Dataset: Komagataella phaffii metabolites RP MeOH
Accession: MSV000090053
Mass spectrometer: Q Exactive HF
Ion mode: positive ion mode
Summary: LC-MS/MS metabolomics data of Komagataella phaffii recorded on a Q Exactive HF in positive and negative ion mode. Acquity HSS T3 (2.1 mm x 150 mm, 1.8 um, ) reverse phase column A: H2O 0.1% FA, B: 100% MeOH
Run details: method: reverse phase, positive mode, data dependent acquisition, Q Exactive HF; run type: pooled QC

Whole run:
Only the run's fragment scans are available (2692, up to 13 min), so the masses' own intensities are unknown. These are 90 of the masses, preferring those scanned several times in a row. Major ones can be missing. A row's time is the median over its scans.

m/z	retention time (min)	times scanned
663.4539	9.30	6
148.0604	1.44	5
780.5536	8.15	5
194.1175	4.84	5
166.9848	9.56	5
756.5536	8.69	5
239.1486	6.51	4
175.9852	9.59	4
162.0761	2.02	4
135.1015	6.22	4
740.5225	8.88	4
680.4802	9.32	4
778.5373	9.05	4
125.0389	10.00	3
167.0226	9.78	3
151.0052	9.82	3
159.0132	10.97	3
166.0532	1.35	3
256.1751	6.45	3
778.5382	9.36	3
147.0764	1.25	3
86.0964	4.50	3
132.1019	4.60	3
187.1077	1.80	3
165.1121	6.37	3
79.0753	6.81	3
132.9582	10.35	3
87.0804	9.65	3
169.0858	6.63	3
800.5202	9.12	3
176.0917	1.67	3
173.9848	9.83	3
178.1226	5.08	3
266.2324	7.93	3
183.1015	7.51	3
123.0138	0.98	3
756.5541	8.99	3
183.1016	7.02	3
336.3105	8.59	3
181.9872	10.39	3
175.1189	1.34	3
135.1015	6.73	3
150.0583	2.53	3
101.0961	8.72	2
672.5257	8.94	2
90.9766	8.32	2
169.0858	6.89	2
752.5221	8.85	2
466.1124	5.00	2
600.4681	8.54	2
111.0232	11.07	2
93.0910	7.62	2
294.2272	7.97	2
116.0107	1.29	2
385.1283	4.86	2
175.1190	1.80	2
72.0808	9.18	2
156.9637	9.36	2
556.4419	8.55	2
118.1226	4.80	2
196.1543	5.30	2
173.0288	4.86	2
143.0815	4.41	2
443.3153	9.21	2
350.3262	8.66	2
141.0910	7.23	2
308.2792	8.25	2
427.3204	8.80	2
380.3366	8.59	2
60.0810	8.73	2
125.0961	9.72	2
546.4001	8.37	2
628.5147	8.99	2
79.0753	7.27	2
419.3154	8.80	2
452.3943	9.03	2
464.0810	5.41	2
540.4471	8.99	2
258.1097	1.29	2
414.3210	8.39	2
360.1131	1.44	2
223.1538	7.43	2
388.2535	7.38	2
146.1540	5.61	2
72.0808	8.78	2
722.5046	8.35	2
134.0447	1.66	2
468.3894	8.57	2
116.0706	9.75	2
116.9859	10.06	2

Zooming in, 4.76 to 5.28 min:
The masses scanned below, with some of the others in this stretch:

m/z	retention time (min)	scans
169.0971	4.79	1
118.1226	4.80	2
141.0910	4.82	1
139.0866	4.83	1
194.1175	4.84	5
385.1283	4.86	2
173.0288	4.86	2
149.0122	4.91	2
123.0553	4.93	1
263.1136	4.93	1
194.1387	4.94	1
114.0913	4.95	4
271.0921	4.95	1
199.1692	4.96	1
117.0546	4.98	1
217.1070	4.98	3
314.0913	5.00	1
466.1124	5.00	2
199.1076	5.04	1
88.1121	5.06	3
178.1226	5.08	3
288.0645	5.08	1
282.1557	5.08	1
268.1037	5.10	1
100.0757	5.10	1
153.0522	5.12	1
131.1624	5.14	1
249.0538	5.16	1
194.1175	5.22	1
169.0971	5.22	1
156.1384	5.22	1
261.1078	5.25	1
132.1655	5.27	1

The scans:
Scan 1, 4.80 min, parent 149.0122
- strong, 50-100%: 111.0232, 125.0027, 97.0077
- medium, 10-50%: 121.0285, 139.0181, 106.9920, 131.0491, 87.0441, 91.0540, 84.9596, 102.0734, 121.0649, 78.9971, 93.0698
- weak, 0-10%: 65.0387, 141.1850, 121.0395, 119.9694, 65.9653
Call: Fragments with one fitting formula: 87.0441 C4H7O2+.

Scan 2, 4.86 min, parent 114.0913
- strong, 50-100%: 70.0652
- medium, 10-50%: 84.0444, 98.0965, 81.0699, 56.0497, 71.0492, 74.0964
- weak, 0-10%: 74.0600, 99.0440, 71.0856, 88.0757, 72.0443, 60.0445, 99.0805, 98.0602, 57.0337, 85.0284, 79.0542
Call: C6H12NO+; most likely C6H11NO as [M+H]+. No structure assigned. (p = 0.79).
Peaks: 56.0497 C3H6N+; 57.0337 C3H5O+; 60.0445 C2H6NO+; 70.0652 C4H8N+; 71.0492 C4H7O+; 71.0856 C5H11+; 72.0443 C3H6NO+; 74.0600 C3H8NO+; 84.0444 C4H6NO+; 88.0757 C4H10NO+; 98.0602 C5H8NO+

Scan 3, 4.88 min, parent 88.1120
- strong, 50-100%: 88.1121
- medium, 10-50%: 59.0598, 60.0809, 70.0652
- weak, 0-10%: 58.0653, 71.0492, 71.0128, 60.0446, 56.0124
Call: C5H14N+; most likely C5H13N as [M+H]+. No structure assigned.

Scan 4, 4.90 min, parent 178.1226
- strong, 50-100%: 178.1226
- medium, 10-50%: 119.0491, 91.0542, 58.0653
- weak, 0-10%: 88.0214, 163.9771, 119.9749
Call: The ion is C11H16NO+. (p = 1.00).
Ranked candidates for C11H16NO [M]+: 34% (3-formylphenyl)methyl-trimethylazanium, C[N+](C)(C)Cc1cccc(C=O)c1; 27% (2-formylphenyl)methyl-trimethylazanium, C[N+](C)(C)Cc1ccccc1C=O; 16% trimethyl(phenacyl)azanium, C[N+](C)(C)CC(=O)c1ccccc1; 4% (4-formylphenyl)methyl-trimethylazanium, C[N+](C)(C)Cc1ccc(C=O)cc1; 19% not listed
Peaks: 58.0653 C3H8N+; 91.0542 C7H7+; 119.0491 C8H7O+; 178.1226 C11H16NO+ (precursor)

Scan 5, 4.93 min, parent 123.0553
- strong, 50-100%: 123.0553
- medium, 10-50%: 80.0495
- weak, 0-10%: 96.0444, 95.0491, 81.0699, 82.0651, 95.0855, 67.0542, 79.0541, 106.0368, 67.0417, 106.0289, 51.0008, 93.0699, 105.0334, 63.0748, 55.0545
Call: [M+H]+ of C6H6N2O; probably Nicotinamide, NC(=O)c1cccnc1 or a near isomer. (p = 0.73).
Ranked candidates for C6H6N2O [M+H]+: 40% Nicotinamide, NC(=O)c1cccnc1; 60% not listed
Peaks: 55.0545 C4H7+; 67.0542 C5H7+; 80.0495 C5H6N+; 96.0444 C5H6NO+; 106.0289 C6H4NO+; 123.0553 C6H7N2O+ (precursor)

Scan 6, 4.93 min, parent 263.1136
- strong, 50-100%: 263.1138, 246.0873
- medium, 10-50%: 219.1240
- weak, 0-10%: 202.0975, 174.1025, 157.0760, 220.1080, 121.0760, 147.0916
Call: C12H15N4O3+; most likely C12H14N4O3 as [M+H]+. No structure assigned. (p = 0.92).
Peaks: 157.0760 C10H9N2+; 174.1025 C10H12N3+; 202.0975 C11H12N3O+; 219.1240 C11H15N4O+; 220.1080 C11H14N3O2+; 246.0873 C12H12N3O3+; 263.1138 C12H15N4O3+ (precursor)

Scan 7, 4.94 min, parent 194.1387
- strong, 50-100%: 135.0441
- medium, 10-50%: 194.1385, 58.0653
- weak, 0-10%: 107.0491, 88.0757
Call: Fragments with one fitting formula: 58.0653 C3H8N+.

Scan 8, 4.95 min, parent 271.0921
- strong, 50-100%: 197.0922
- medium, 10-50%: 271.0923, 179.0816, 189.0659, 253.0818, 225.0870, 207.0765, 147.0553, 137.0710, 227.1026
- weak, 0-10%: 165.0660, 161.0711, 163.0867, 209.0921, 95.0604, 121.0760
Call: C11H15N2O6+; most likely C11H14N2O6 as [M+H]+. No structure assigned. (p = 0.88).
Peaks: 95.0604 C5H7N2+; 137.0710 C7H9N2O+; 147.0553 C8H7N2O+; 161.0711 C9H9N2O+; 163.0867 C9H11N2O+; 165.0660 C8H9N2O2+; 179.0816 C9H11N2O2+; 189.0659 C10H9N2O2+; 197.0922 C9H13N2O3+; 207.0765 C10H11N2O3+; 209.0921 C10H13N2O3+; 225.0870 C10H13N2O4+; 227.1026 C10H15N2O4+; 253.0818 C11H13N2O5+; 271.0923 C11H15N2O6+ (precursor)

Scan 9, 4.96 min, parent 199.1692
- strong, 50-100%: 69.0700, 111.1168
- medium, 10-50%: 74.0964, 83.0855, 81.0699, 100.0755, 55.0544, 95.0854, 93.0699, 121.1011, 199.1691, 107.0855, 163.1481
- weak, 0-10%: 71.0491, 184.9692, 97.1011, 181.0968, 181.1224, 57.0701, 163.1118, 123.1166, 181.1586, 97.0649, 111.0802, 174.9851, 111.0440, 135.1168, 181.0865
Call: C12H23O2+; most likely C12H22O2 as [M+H]+. No structure assigned. (p = 0.86).
Peaks: 55.0544 C4H7+; 57.0701 C4H9+; 69.0700 C5H9+; 71.0491 C4H7O+; 81.0699 C6H9+; 83.0855 C6H11+; 93.0699 C7H9+; 95.0854 C7H11+; 97.0649 C6H9O+; 97.1011 C7H13+; 107.0855 C8H11+; 111.0802 C7H11O+; 111.1168 C8H15+; 121.1011 C9H13+; 123.1166 C9H15+; 135.1168 C10H15+; 163.1481 C12H19+; 181.1586 C12H21O+; 199.1691 C12H23O2+ (precursor)

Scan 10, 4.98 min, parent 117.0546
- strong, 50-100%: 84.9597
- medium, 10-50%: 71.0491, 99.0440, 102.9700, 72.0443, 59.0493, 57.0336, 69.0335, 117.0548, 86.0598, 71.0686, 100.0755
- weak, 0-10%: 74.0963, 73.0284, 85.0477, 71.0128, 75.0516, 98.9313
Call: C5H9O3+; most likely C5H8O3 as [M+H]+. No structure assigned. Much of the strong signal is not assigned to this ion.

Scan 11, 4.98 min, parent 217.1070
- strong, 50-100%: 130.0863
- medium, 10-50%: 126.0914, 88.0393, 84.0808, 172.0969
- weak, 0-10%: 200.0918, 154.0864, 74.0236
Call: Fragments with one fitting formula: 172.0969 C8H14NO3+, 154.0864 C8H12NO2+, 126.0914 C7H12NO+, 84.0808 C5H10N+. Often a marker: 84.0808 (lysine or pipecolate immonium); isomers are possible.

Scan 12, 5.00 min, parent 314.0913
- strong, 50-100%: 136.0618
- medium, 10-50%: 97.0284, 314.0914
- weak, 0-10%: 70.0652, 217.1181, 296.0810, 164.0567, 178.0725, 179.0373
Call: Tentative: 5'-Deoxy-5'-(methylsulfinyl)adenosine (C11H15N5O4S, [M+H]+), CS(=O)CC1OC(n2cnc3c(N)ncnc32)C(O)C1O, or a close isomer.
Peaks: 70.0652 C4H8N+; 97.0284 C5H5O2+; 136.0618 C5H6N5+; 164.0567 C6H6N5O+; 178.0725 C7H8N5O+; 314.0914 C11H16N5O4S+ (precursor)

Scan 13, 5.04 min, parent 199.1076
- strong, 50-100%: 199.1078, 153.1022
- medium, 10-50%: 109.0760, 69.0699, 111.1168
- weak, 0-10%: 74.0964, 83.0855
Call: C9H15N2O3+; most likely C9H14N2O3 as [M+H]+. No structure assigned. (p = 0.93).
Peaks: 69.0699 C5H9+; 74.0964 C4H12N+; 109.0760 C6H9N2+; 111.1168 C8H15+; 153.1022 C8H13N2O+; 199.1078 C9H15N2O3+ (precursor)

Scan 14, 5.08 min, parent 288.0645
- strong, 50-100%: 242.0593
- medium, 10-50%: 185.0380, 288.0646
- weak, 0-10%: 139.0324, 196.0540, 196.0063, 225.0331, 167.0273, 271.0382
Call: C10H14N3O5S+; most likely C10H13N3O5S as [M+H]+. No structure assigned. (p = 0.98). Likely class: Carboxylic acids and derivatives.
Ranked candidates for C10H13N3O5S [M+H]+: 34% NC(CCc1nc(C(=O)NCC(=O)O)cs1)C(=O)O; 66% not listed
Peaks: 139.0324 C6H7N2S+; 185.0380 C7H9N2O2S+; 196.0063 C8H6NO3S+; 196.0540 C8H10N3OS+; 225.0331 C9H9N2O3S+; 242.0593 C9H12N3O3S+; 288.0646 C10H14N3O5S+ (precursor)

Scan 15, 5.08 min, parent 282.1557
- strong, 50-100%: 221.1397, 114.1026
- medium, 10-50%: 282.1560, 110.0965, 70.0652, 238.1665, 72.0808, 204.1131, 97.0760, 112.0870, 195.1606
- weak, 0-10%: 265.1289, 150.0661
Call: The ion is C12H20N5O3+. (p = 0.99).
Ranked candidates for C12H19N5O3 [M+H]+: 13% N=C(N)NCCCCNC(=O)C1=NC(C(=O)O)CC=C1 (in silico); 87% not listed
Peaks: 70.0652 C4H8N+; 72.0808 C4H10N+; 97.0760 C5H9N2+; 110.0965 C7H12N+; 112.0870 C5H10N3+; 114.1026 C5H12N3+; 195.1606 C10H19N4+; 204.1131 C11H14N3O+; 238.1665 C11H20N5O+; 265.1289 C12H17N4O3+; 282.1560 C12H20N5O3+ (precursor)

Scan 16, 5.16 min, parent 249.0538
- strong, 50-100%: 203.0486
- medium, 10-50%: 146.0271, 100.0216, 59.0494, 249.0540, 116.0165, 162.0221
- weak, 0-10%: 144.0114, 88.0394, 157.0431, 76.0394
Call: C8H13N2O5S+; most likely C8H12N2O5S as [M+H]+. No structure assigned. (p = 0.98). Likely class: Carboxylic acids and derivatives.
Ranked candidates for C8H12N2O5S [M+H]+: 17% CC1(C(=O)O)NC(C(=O)NCC(=O)O)CS1 (in silico); 3% O=C(O)CNC(=O)C1CSCC(C(=O)O)N1 (in silico); 80% not listed
Peaks: 59.0494 C3H7O+; 88.0394 C3H6NO2+; 100.0216 C4H6NS+; 116.0165 C4H6NOS+; 144.0114 C5H6NO2S+; 146.0271 C5H8NO2S+; 162.0221 C5H8NO3S+; 203.0486 C7H11N2O3S+; 249.0540 C8H13N2O5S+ (precursor)

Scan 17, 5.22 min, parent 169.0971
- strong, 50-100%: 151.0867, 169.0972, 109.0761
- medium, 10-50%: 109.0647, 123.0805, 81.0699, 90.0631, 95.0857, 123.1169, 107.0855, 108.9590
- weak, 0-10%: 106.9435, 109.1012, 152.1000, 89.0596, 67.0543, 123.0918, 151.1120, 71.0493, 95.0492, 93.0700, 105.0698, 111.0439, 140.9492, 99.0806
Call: C8H13N2O2+; most likely C8H12N2O2 as [M+H]+. No structure assigned. (p = 0.97).
Peaks: 67.0543 C5H7+; 71.0493 C4H7O+; 81.0699 C6H9+; 93.0700 C7H9+; 95.0492 C6H7O+; 95.0857 C7H11+; 109.0647 C7H9O+; 109.0761 C6H9N2+; 123.0918 C7H11N2+; 151.0867 C8H11N2O+; 169.0972 C8H13N2O2+ (precursor)

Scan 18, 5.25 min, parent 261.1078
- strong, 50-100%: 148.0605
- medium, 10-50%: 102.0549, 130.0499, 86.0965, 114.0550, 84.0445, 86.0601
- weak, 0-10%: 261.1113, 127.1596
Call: C10H17N2O6+; most likely C10H16N2O6 as [M+H]+. No structure assigned. (p = 0.99). Likely class: Carboxylic acids and derivatives.
Ranked candidates for C10H16N2O6 [M+H]+: 20% 2-[[(2S)-2-acetamidopropanoyl]amino]pentanedioic acid, CC(=O)NC(C)C(=O)NC(CCC(=O)O)C(=O)O (in silico); 80% not listed
Peaks: 84.0445 C4H6NO+; 86.0601 C4H8NO+; 86.0965 C5H12N+; 102.0549 C4H8NO2+; 114.0550 C5H8NO2+; 130.0499 C5H8NO3+; 148.0605 C5H10NO4+; 261.1113 C10H17N2O6+ (precursor)

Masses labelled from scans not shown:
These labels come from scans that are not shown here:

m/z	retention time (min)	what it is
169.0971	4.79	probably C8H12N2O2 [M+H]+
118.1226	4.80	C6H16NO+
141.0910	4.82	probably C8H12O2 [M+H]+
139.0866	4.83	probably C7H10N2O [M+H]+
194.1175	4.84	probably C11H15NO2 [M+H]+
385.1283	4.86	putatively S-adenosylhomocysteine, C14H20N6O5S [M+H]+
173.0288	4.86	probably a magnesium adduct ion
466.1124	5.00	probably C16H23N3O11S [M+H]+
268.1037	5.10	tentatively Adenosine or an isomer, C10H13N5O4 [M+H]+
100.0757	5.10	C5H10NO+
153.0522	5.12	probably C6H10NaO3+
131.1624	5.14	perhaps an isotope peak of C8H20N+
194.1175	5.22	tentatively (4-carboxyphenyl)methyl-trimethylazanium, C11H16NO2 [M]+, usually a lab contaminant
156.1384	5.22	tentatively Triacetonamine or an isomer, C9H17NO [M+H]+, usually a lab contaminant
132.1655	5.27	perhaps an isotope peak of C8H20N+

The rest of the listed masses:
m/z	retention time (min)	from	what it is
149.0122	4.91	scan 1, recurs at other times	unlabelled (perhaps background, or a peak's tail)
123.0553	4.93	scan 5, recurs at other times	likely Nicotinamide or an isomer, C6H6N2O [M+H]+ (perhaps background, or a peak's tail)
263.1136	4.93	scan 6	probably C12H14N4O3 [M+H]+
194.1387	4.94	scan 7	unlabelled
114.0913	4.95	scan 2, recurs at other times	probably C6H11NO [M+H]+ (perhaps background, or a peak's tail)
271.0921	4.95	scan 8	probably C11H14N2O6 [M+H]+
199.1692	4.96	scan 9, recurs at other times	probably C12H22O2 [M+H]+ (perhaps background, or a peak's tail)
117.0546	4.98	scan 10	probably C5H8O3 [M+H]+ (the spectrum may be mixed)
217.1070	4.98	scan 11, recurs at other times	unlabelled (perhaps background, or a peak's tail)
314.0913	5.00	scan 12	tentatively 5'-Deoxy-5'-(methylsulfinyl)adenosine or an isomer, C11H15N5O4S [M+H]+
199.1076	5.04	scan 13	probably C9H14N2O3 [M+H]+
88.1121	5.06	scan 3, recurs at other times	probably C5H13N [M+H]+ (perhaps background, or a peak's tail)
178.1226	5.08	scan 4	C11H16NO+
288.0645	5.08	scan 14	probably C10H13N3O5S [M+H]+
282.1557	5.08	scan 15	C12H20N5O3+
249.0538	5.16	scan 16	probably C8H12N2O5S [M+H]+
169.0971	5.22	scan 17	probably C8H12N2O2 [M+H]+
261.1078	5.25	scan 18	probably C10H16N2O6 [M+H]+